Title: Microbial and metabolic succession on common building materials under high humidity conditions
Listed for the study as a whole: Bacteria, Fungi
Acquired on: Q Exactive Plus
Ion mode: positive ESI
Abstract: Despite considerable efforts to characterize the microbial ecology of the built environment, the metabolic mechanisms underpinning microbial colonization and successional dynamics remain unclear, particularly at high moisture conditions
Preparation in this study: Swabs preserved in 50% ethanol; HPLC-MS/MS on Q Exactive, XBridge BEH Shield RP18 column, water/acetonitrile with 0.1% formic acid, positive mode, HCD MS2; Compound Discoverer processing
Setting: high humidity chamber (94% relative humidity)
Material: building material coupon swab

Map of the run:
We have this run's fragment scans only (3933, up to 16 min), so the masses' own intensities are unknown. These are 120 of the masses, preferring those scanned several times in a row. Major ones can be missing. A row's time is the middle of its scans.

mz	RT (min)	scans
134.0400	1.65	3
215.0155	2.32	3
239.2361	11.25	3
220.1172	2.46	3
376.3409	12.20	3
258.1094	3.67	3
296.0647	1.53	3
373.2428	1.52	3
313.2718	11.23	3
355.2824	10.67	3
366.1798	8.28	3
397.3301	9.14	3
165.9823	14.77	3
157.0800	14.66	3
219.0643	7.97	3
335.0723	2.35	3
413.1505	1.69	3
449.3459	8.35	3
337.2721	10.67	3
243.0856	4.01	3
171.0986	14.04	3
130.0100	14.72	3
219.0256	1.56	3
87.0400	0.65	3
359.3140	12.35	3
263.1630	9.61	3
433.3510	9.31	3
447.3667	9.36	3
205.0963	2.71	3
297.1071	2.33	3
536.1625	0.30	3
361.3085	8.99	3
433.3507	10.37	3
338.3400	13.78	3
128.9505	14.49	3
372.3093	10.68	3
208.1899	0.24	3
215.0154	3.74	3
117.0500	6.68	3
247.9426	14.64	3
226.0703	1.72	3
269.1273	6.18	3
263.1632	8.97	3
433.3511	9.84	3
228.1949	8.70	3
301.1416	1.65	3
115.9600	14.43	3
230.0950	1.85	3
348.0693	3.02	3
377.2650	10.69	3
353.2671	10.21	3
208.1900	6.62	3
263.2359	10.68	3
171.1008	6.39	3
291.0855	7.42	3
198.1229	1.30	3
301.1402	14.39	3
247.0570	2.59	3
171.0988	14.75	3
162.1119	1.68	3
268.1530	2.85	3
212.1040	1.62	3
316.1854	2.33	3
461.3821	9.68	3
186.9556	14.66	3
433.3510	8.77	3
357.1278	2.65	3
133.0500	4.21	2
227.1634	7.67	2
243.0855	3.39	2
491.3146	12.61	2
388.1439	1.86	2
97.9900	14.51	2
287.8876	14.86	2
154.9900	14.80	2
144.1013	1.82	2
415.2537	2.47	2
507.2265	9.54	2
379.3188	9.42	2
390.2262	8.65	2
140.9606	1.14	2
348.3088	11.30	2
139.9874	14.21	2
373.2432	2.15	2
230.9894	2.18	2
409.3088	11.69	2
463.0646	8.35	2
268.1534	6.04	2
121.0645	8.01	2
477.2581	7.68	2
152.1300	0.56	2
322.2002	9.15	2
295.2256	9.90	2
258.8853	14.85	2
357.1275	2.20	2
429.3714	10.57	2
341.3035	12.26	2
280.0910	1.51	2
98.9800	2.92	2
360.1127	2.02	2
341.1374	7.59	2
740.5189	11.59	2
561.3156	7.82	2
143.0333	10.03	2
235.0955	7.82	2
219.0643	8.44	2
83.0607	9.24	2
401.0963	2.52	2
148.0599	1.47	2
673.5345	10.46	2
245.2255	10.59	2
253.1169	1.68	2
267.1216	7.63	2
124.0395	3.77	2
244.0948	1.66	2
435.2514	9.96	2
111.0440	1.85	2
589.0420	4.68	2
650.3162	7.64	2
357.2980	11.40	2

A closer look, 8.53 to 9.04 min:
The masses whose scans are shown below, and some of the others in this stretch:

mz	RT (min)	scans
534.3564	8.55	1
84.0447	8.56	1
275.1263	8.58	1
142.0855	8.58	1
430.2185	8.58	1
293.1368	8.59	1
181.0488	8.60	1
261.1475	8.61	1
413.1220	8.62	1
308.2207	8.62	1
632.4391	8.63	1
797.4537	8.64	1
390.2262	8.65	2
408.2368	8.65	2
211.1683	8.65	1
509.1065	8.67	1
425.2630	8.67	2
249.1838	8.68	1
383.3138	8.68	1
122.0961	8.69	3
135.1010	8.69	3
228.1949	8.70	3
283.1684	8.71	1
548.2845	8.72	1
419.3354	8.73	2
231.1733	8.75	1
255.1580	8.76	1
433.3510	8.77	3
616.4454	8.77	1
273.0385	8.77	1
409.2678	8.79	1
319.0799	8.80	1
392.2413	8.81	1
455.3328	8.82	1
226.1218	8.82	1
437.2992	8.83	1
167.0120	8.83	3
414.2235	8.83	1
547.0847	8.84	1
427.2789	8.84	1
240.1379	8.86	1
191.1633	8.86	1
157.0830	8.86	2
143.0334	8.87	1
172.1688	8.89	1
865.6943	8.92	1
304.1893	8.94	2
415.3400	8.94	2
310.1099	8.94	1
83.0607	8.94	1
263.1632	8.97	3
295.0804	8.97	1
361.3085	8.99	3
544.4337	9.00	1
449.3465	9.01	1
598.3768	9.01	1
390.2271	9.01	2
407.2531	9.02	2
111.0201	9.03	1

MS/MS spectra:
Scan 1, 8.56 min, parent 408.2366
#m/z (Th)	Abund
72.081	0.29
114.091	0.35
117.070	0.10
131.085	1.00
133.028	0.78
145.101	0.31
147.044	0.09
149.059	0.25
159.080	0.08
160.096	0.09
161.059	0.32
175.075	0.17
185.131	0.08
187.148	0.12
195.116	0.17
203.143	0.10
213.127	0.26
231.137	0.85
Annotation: Likely formula C22H33NO6 ([M+H]+, ion C22H34NO6+). Likely class: Naphthofurans.
Candidates for C22H33NO6 [M+H]+, with the chance of each: Berkedrimane B, CC(=O)NC(C(=O)OC1CCC(C)(C)C2CC=C3C(=O)OCC3(O)C12C)C(C)C 46%; Minioluteumide D, CC(=O)NC(C(=O)OC1CCC(C)(C)C2CC(O)C3=C(COC3=O)C12C)C(C)C 8%; not listed 46%
Fragment ions: 231.137 = C15H19O2+; 213.127 = C15H17O+; 203.143 = C14H19O+; 195.116 = C15H15+; 187.148 = C14H19+; 175.075 = C11H11O2+; 161.059 = C10H9O2+; 160.096 = C7H14NO3+; 159.080 = C11H11O+; 149.059 = C9H9O2+; 147.044 = C9H7O2+; 145.101 = C11H13+; 133.028 = C8H5O2+; 131.085 = C10H11+; 117.070 = C9H9+; 114.091 = C6H12NO+; 72.081 = C4H10N+

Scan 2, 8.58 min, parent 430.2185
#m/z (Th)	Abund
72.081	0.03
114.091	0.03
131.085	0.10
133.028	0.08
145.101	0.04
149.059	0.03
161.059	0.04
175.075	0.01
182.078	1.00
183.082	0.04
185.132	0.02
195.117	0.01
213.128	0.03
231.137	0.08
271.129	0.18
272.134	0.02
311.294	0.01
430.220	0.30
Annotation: Comes out with scan 1, and together they fit one molecule, C22H33NO6, as [M+H]+ there and [M+Na]+ here. Tentatively Berkedrimane B, CC(=O)NC(C(=O)OC1CCC(C)(C)C2CC=C3C(=O)OCC3(O)C12C)C(C)C or a related isomer (C22H33NO6, [M+Na]+).
Candidates for C22H33NO6 [M+Na]+, with the chance of each: Berkedrimane B, CC(=O)NC(C(=O)OC1CCC(C)(C)C2CC=C3C(=O)OCC3(O)C12C)C(C)C 49%; Minioluteumide E, CC(=O)NC(C(=O)OC1CC2C(C)(C)CCC(O)C2(C)C2=C1C(=O)OC2)C(C)C 10%; Minioluteumide D, CC(=O)NC(C(=O)OC1CCC(C)(C)C2CC(O)C3=C(COC3=O)C12C)C(C)C 5%; not listed 36%
Fragment ions: 430.220 = C22H33NNaO6+ (precursor); 271.129 = C15H20NaO3+; 231.137 = C15H19O2+; 182.078 = C7H13NNaO3+; 161.059 = C10H9O2+; 133.028 = C8H5O2+; 131.085 = C10H11+

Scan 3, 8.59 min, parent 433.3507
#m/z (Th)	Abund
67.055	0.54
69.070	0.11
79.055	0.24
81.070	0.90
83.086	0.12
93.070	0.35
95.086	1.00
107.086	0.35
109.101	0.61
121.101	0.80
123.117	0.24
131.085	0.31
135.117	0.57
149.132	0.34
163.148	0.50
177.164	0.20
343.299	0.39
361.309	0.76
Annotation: Likely formula C24H48O6 ([M+H]+, ion C24H49O6+).
Candidates for C24H48O6 [M+H]+, with the chance of each: CCCCCCCC(O)C(O)CCC(O)C(O)CCCCCCCCCCC(=O)O (in silico) 6%; Tetrasclerol F, CCCCCCCCCC(O)C(O)CCC(O)C(O)CCCCCCCCC(=O)O 4%; not listed 90%
Fragment ions: 361.309 = C24H41O2+; 343.299 = C24H39O+; 177.164 = C13H21+; 163.148 = C12H19+; 149.132 = C11H17+; 135.117 = C10H15+; 131.085 = C10H11+; 123.117 = C9H15+; 121.101 = C9H13+; 109.101 = C8H13+; 107.086 = C8H11+; 95.086 = C7H11+; 93.070 = C7H9+; 83.086 = C6H11+; 81.070 = C6H9+; 79.055 = C6H7+; 69.070 = C5H9+; 67.055 = C5H7+

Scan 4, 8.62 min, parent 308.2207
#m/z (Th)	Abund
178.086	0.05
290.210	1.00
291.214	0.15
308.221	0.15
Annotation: Likely formula C18H29NO3 ([M+H]+, ion C18H30NO3+).
Candidates for C18H29NO3 [M+H]+, with the chance of each: O=C(O)CC1(CN2CC3(CCCCC3)CC2=O)CCCCC1 18%; not listed 82%
Fragment ions: 308.221 = C18H30NO3+ (precursor); 290.210 = C18H28NO2+ loss of H2O; 178.086 = C10H12NO2+

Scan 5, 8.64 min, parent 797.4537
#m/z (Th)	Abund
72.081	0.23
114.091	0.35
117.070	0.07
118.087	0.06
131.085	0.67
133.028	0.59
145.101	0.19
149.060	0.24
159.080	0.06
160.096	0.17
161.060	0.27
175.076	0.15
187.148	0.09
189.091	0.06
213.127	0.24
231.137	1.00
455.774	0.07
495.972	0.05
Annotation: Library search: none. No confident formula. Low-mass fragments fit 145.101 C11H13+, 131.085 C10H11+, 118.087 C5H12NO2+, 117.070 C9H9+, 114.091 C6H12NO+, 72.081 C4H10N+.

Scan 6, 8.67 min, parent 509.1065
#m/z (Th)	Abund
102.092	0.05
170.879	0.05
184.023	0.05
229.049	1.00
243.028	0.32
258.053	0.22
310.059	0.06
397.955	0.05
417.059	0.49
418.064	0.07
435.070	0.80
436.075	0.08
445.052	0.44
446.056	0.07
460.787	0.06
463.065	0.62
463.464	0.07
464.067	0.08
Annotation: Best ion formula, uncertain: C26H21O11+.
Candidates for C26H20O11 [M+H]+, with the chance of each: COC(=O)CC(c1ccc2c(c1)OCO2)c1c(O)cc(O)c2c(=O)c(O)c(-c3ccc(O)c(O)c3)oc12 11%; COC(=O)CC(c1ccc(C(=O)O)cc1)c1c(O)cc(O)c2c(=O)c(O)c(-c3ccc(O)c(O)c3)oc12 4%; not listed 85%
Fragment ions: 463.065 = C24H15O10+ loss of C2H6O; 435.070 = C23H15O9+ loss of C3H6O2; 417.059 = C23H13O8+ loss of C3H8O3; 258.053 = C14H10O5+•; 243.028 = C13H7O5+; 229.049 = C13H9O4+

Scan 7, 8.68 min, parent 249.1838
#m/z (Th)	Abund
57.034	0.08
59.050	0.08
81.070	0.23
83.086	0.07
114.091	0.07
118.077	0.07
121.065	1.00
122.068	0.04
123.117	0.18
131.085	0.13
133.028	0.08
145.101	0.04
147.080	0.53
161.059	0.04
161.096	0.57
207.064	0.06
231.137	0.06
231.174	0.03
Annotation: Ion formula C16H25O2+; adduct and structure open.
Fragment ions: 161.096 = C11H13O+ loss of C5H12O; 147.080 = C10H11O+; 131.085 = C10H11+; 123.117 = C9H15+; 121.065 = C8H9O+; 83.086 = C6H11+; 81.070 = C6H9+; 59.050 = C3H7O+; 57.034 = C3H5O+

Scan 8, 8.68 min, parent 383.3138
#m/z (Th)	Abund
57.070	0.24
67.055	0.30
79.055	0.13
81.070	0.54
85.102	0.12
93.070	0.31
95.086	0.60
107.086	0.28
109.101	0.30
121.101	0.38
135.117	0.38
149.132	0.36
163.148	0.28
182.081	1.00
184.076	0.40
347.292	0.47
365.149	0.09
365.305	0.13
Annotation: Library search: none. No confident formula. Mass differences fit H2O to 365.305, 2 H2O to 347.292. Low-mass fragments fit 163.148 C12H19+, 149.132 C11H17+, 135.117 C10H15+, 121.101 C9H13+, 109.101 C8H13+, 107.086 C8H11+, 95.086 C7H11+, 93.070 C7H9+, 85.102 C6H13+, 81.070 C6H9+, 79.055 C6H7+, 67.055 C5H7+, 57.070 C4H9+.

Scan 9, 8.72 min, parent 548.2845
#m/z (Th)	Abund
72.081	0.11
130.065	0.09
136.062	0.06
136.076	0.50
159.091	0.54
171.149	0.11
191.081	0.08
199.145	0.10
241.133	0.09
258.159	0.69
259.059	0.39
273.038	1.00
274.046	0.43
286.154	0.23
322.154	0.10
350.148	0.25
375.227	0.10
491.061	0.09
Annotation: Best ion formula, uncertain: C30H38N5O5+.
Fragment ions: 375.227 = C21H31N2O4+; 350.148 = C20H20N3O3+; 322.154 = C19H20N3O2+; 286.154 = C16H20N3O2+; 274.046 = C12H8N3O5+; 273.038 = C12H7N3O5+•; 259.059 = C14H11O5+; 258.159 = C15H20N3O+; 241.133 = C15H17N2O+; 199.145 = C10H19N2O2+; 191.081 = C10H11N2O2+; 171.149 = C9H19N2O+; 159.091 = C10H11N2+; 136.076 = C8H10NO+; 136.062 = C5H6N5+; 130.065 = C9H8N+; 72.081 = C4H10N+

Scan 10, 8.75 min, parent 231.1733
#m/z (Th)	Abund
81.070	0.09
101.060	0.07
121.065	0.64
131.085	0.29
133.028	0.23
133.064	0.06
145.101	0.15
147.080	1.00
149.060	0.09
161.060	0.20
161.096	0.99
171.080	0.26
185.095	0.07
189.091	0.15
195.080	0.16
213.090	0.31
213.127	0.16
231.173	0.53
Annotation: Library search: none. Formula candidates: C16H23O+, score 0.74. Under C16H23O+: fragments: 161.096 C11H13O+, 147.080 C10H11O+, 145.101 C11H13+, 133.064 C9H9O+, 131.085 C10H11+, 121.065 C8H9O+, 81.070 C6H9+.

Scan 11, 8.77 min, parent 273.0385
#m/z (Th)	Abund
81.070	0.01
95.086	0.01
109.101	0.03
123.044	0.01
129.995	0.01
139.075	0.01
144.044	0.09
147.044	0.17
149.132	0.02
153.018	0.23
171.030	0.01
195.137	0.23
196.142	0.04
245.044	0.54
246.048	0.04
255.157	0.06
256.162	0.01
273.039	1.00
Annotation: Ion formula C14H9O6+; adduct and structure open.
Fragment ions: 273.039 = C14H9O6+ (precursor); 245.044 = C13H9O5+ loss of CO; 153.018 = C7H5O4+

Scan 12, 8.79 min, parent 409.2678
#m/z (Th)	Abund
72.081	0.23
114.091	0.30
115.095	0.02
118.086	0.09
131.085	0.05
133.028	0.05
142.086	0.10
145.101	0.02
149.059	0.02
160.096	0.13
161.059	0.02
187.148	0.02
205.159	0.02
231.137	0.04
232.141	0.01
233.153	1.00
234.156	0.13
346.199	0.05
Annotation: Likely formula C22H33NO5 ([M+NH4]+, ion C22H37N2O5+).
Candidates for C22H33NO5 [M+NH4]+, with the chance of each: Purpuride, CC(=O)NC(C(=O)OC1CCC(C)(C)C2CCC3=C(COC3=O)C12C)C(C)C 24%; not listed 76%
Fragment ions: 346.199 = C20H28NO4+; 233.153 = C15H21O2+; 231.137 = C15H19O2+; 160.096 = C7H14NO3+; 142.086 = C7H12NO2+; 133.028 = C8H5O2+; 131.085 = C10H11+; 118.086 = C5H12NO2+; 114.091 = C6H12NO+; 72.081 = C4H10N+

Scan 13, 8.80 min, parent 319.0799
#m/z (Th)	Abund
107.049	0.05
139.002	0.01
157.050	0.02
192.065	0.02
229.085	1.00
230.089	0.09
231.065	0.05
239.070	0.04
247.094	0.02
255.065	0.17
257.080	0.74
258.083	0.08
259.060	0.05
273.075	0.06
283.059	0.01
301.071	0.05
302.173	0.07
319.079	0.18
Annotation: Likely formula C16H14O7 ([M+H]+, ion C16H15O7+).
Fragment ions: 319.079 = C16H15O7+ (precursor); 301.071 = C16H13O6+ loss of H2O; 273.075 = C15H13O5+ loss of CH2O2; 259.060 = C14H11O5+ loss of C2H4O2; 257.080 = C15H13O4+ loss of CH2O3; 255.065 = C15H11O4+ loss of CH2O2 + H2O; 239.070 = C15H11O3+ loss of CH4O4; 231.065 = C13H11O4+ loss of C3H4O3; 229.085 = C14H13O3+ loss of C2H2O4; 107.049 = C7H7O+

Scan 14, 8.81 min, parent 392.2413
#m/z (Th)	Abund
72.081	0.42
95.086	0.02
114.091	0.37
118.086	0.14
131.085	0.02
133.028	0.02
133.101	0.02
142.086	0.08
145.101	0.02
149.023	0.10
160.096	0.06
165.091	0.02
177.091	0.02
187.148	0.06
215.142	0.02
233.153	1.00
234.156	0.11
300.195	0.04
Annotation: Comes out with scan 12, and the two masses fit one molecule, C22H33NO5, as [M+NH4]+ there and [M+H]+ here. [M+H]+ of Berkedrimane A (C22H33NO5); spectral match. CC(=O)NC(C(=O)OC1CCC(C)(C)C2CC=C3C(=O)OCC3C12C)C(C)C Ambiguous: Purpuride (CC(=O)NC(C(=O)OC1CCC(C)(C)C2CCC3=C(COC3=O)C12C)C(C)C) fits too.
Fragment ions: 233.153 = C15H21O2+; 215.142 = C15H19O+; 187.148 = C14H19+; 177.091 = C11H13O2+; 165.091 = C10H13O2+; 160.096 = C7H14NO3+; 145.101 = C11H13+; 142.086 = C7H12NO2+; 133.101 = C10H13+; 131.085 = C10H11+; 118.086 = C5H12NO2+; 114.091 = C6H12NO+; 95.086 = C7H11+; 72.081 = C4H10N+

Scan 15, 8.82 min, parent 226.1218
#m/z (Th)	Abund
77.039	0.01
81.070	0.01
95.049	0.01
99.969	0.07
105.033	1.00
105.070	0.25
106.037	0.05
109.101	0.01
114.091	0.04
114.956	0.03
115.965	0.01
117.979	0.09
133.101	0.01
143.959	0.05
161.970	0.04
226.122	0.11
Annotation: Ion formula C15H16NO+; adduct and structure open. Likely class: Benzene and substituted derivatives.
Fragment ions: 226.122 = C15H16NO+ (precursor); 105.070 = C8H9+; 105.033 = C7H5O+

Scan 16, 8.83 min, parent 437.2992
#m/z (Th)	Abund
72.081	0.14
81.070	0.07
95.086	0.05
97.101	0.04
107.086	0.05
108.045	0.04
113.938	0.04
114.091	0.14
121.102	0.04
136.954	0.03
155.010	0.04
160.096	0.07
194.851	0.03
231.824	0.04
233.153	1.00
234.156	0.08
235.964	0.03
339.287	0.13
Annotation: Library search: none. Formula candidates: C24H41N2O5+, score 0.70. Under C24H41N2O5+: peaks explained: 233.153 C15H21O2+, 160.096 C7H14NO3+, 114.091 C6H12NO+, 108.045 C6H6NO+, 107.086 C8H11+, 95.086 C7H11+, 81.070 C6H9+, 72.081 C4H10N+.

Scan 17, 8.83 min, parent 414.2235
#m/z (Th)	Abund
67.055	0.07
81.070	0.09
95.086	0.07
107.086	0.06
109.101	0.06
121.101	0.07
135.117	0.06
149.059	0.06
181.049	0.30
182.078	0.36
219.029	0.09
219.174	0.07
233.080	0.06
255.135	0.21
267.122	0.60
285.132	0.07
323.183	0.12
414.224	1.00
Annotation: Appears at about the same time as scan 14, and the two masses fit one molecule, C22H33NO5, as [M+H]+ there and [M+Na]+ here. That would make the ion C22H33NNaO5+.
Candidates for C22H33NO5 [M+Na]+, with the chance of each: Purpuride, CC(=O)NC(C(=O)OC1CCC(C)(C)C2CCC3=C(COC3=O)C12C)C(C)C 20%; Berkedrimane A, CC(=O)NC(C(=O)OC1CCC(C)(C)C2CC=C3C(=O)OCC3C12C)C(C)C 11%; CC(=O)NC(C(=O)OC1CCC(C)(C)C2CCC3C(=O)OC=C3C12C)C(C)C (in silico) 3%; not listed 66%
Fragment ions: 414.224 = C22H33NNaO5+ (precursor); 323.183 = C16H28NaO5+ loss of C6H5N; 285.132 = C15H20NNaO3+•; 267.122 = C14H19O5+; 255.135 = C15H20NaO2+; 233.080 = C13H13O4+; 219.174 = C15H23O+; 219.029 = C11H7O5+; 182.078 = C7H13NNaO3+; 181.049 = C9H9O4+; 149.059 = C9H9O2+; 135.117 = C10H15+; 121.101 = C9H13+; 109.101 = C8H13+; 107.086 = C8H11+; 95.086 = C7H11+; 81.070 = C6H9+; 67.055 = C5H7+

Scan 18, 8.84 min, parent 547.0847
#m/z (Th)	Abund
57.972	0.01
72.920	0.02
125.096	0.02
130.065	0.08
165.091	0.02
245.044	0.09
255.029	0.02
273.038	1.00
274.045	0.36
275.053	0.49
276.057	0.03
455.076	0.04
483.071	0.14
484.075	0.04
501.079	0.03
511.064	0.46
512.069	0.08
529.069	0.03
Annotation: Likely formula C28H18O12 ([M+H]+, ion C28H19O12+).
Candidates for C28H18O12 [M+H]+, with the chance of each: Ustilaginoidin C, O=c1cc(CO)oc2cc3c(-c4c(O)cc(O)c5c(O)c6c(=O)cc(CO)oc6cc45)c(O)cc(O)c3c(O)c12 18%; Cc1cc(=O)c2c(O)c3c(O)c(O)c(O)c(-c4c(O)cc(O)c5c(O)c6c(=O)cc(CO)oc6cc45)c3cc2o1 (in silico) 3%; not listed 79%
Fragment ions: 511.064 = C28H15O10+ loss of 2 H2O; 483.071 = C27H15O9+ loss of CH2O2 + H2O; 455.076 = C26H15O8+ loss of C2H4O4; 275.053 = C14H11O6+; 273.038 = C14H9O6+; 245.044 = C13H9O5+

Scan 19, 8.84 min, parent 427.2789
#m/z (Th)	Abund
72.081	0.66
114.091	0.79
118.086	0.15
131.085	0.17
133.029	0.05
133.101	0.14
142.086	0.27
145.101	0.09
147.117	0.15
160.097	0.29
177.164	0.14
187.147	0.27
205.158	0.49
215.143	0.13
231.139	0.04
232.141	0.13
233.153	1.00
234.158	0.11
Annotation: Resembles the [M+NH4]+ spectrum of Purpuride (CC(=O)NC(C(=O)OC1CCC(C)(C)C2CCC3=C(COC3=O)C12C)C(C)C, m/z 409.2697); the precursor differs by +H2O. Ion formula C22H39N2O6+. The link is tentative.
Fragment ions: 233.153 = C15H21O2+; 215.143 = C15H19O+; 205.158 = C14H21O+; 187.147 = C14H19+; 160.097 = C7H14NO3+; 147.117 = C11H15+; 145.101 = C11H13+; 142.086 = C7H12NO2+; 133.101 = C10H13+; 131.085 = C10H11+; 118.086 = C5H12NO2+; 114.091 = C6H12NO+; 72.081 = C4H10N+

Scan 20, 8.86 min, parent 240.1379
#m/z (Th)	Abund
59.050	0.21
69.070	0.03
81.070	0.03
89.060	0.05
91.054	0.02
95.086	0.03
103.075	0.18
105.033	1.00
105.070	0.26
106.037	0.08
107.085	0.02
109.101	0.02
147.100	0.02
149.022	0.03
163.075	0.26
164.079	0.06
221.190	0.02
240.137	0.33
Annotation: Best ion formula, uncertain: C16H18NO+.
Fragment ions: 240.137 = C16H18NO+ (precursor); 105.070 = C8H9+; 105.033 = C7H5O+; 59.050 = C3H7O+

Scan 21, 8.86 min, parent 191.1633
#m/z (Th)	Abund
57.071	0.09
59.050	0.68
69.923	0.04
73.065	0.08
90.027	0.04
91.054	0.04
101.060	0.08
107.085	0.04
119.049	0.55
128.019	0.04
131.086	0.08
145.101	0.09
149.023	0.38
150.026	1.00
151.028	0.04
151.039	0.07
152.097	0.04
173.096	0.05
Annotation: Best ion formula, uncertain: C10H23O3+. Much of the strong signal is not assigned to this ion.

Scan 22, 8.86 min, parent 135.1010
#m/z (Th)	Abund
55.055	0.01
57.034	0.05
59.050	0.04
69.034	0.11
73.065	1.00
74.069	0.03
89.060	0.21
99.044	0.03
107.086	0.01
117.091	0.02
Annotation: Likely 2-(2-Ethoxyethoxy)ethanol, CCOCCOCCO (C6H14O3, [M+H]+).
Candidates for C6H14O3 [M+H]+, with the chance of each: 2-(2-Ethoxyethoxy)ethanol, CCOCCOCCO 80%; not listed 20%
Fragment ions: 89.060 = C4H9O2+ loss of C2H6O; 73.065 = C4H9O+ from *CCOCC; 69.034 = C4H5O+; 57.034 = C3H5O+

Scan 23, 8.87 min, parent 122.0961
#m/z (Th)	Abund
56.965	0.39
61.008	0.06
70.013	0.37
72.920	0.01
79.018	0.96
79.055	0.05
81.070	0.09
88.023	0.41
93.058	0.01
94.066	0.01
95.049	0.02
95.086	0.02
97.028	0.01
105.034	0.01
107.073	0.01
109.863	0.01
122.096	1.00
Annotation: Ion formula C8H12N+; adduct and structure open. A better scan would help confirm this. Much of the strong signal is not assigned to this ion.

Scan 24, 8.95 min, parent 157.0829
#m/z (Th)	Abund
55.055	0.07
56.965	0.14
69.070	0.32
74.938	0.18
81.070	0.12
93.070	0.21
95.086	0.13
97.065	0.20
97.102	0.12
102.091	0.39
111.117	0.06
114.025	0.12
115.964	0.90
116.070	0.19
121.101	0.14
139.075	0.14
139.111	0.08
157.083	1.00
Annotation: Ion formula C6H14NaO3+; adduct and structure open. This ion alone may not settle the call. Much of the strong signal is not assigned to this ion.

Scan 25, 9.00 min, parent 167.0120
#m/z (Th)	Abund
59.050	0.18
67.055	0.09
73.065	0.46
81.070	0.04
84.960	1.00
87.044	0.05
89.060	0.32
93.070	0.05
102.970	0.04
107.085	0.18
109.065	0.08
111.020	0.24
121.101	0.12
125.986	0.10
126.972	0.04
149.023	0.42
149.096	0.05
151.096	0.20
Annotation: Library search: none. No confident formula. Low-mass fragments fit 87.044 C4H7O2+, 59.050 C3H7O+.

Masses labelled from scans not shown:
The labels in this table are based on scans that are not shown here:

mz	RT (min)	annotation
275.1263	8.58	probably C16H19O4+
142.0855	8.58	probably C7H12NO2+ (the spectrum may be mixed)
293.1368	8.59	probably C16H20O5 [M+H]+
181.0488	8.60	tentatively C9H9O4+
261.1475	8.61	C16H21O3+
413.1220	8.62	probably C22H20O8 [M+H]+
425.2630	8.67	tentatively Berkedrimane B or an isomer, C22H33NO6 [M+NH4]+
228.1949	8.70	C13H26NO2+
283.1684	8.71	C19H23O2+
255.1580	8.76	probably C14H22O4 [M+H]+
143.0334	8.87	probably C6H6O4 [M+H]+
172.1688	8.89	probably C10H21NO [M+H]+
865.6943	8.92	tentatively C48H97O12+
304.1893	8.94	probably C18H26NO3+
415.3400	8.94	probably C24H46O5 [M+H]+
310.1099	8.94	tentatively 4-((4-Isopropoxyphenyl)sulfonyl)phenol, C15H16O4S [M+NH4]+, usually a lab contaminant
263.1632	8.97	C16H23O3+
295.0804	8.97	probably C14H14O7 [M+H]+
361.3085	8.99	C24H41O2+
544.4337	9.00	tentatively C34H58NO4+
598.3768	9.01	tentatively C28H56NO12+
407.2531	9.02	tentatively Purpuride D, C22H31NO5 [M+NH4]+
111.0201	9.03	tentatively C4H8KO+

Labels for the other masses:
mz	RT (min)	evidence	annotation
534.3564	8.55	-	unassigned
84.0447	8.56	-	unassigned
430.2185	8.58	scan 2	tentatively Berkedrimane B or an isomer, C22H33NO6 [M+Na]+
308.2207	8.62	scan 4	probably C18H29NO3 [M+H]+
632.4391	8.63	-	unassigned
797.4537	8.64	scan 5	unassigned
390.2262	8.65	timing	probably [M+H-H2O]+ of the molecule that gives 430.2185 (tentatively Berkedrimane B or an isomer)
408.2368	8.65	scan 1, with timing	probably [M+H]+ of the molecule that gives 430.2185 (tentatively Berkedrimane B or an isomer)
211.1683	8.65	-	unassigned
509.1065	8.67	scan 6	tentatively C26H21O11+
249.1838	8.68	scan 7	C16H25O2+
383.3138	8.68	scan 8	unassigned
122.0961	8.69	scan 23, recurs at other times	probably C8H12N+ (the spectrum may be mixed) (perhaps background, or a peak's tail)
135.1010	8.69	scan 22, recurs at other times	likely 2-(2-Ethoxyethoxy)ethanol, C6H14O3 [M+H]+, usually a lab contaminant (perhaps background, or a peak's tail)
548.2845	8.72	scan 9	tentatively C30H38N5O5+
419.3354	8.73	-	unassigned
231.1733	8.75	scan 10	unassigned
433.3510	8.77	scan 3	probably C24H48O6 [M+H]+
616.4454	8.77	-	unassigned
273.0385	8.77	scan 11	C14H9O6+
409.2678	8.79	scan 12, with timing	probably [M+NH4]+ of the molecule that gives 392.2413 (putatively Berkedrimane A or an isomer)
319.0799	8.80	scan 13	probably C16H14O7 [M+H]+
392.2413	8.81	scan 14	putatively Berkedrimane A or an isomer, C22H33NO5 [M+H]+
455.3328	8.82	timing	probably [M+Na]+ of the molecule that gives 433.3510 (C24H48O6)
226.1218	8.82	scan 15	C15H16NO+
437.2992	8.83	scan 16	unassigned
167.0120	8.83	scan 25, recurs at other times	unassigned (perhaps background, or a peak's tail)
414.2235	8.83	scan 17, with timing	probably [M+Na]+ of the molecule that gives 392.2413 (putatively Berkedrimane A or an isomer)
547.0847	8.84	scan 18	probably C28H18O12 [M+H]+
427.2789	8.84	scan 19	C22H39N2O6+
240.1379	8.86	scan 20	tentatively C16H18NO+
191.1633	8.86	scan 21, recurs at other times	tentatively C10H23O3+ (the spectrum may be mixed) (perhaps background, or a peak's tail)
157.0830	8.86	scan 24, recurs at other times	probably C6H14NaO3+ (the spectrum may be mixed) (perhaps background, or a peak's tail)
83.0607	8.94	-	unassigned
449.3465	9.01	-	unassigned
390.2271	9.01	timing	probably [M+H]+ of the molecule that gives 407.2531 (tentatively Purpuride D)

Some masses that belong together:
- At 8.58 min, 3 masses probably come from one molecule, tentatively Berkedrimane B or an isomer (C22H33NO6): 430.2185 [M+Na]+, 408.2368 [M+H]+ and 390.2262 [M+H-H2O]+.
- At 8.77 min, 2 masses probably come from one molecule, C24H48O6: 433.3510 [M+H]+ and 455.3328 [M+Na]+.
- At 8.81 min, 3 masses probably come from one molecule, putatively Berkedrimane A or an isomer (C22H33NO5): 392.2413 [M+H]+, 414.2235 [M+Na]+ and 409.2678 [M+NH4]+.
- At 9.02 min, 2 masses probably come from one molecule, tentatively Purpuride D (C22H31NO5): 407.2531 [M+NH4]+ and 390.2271 [M+H]+.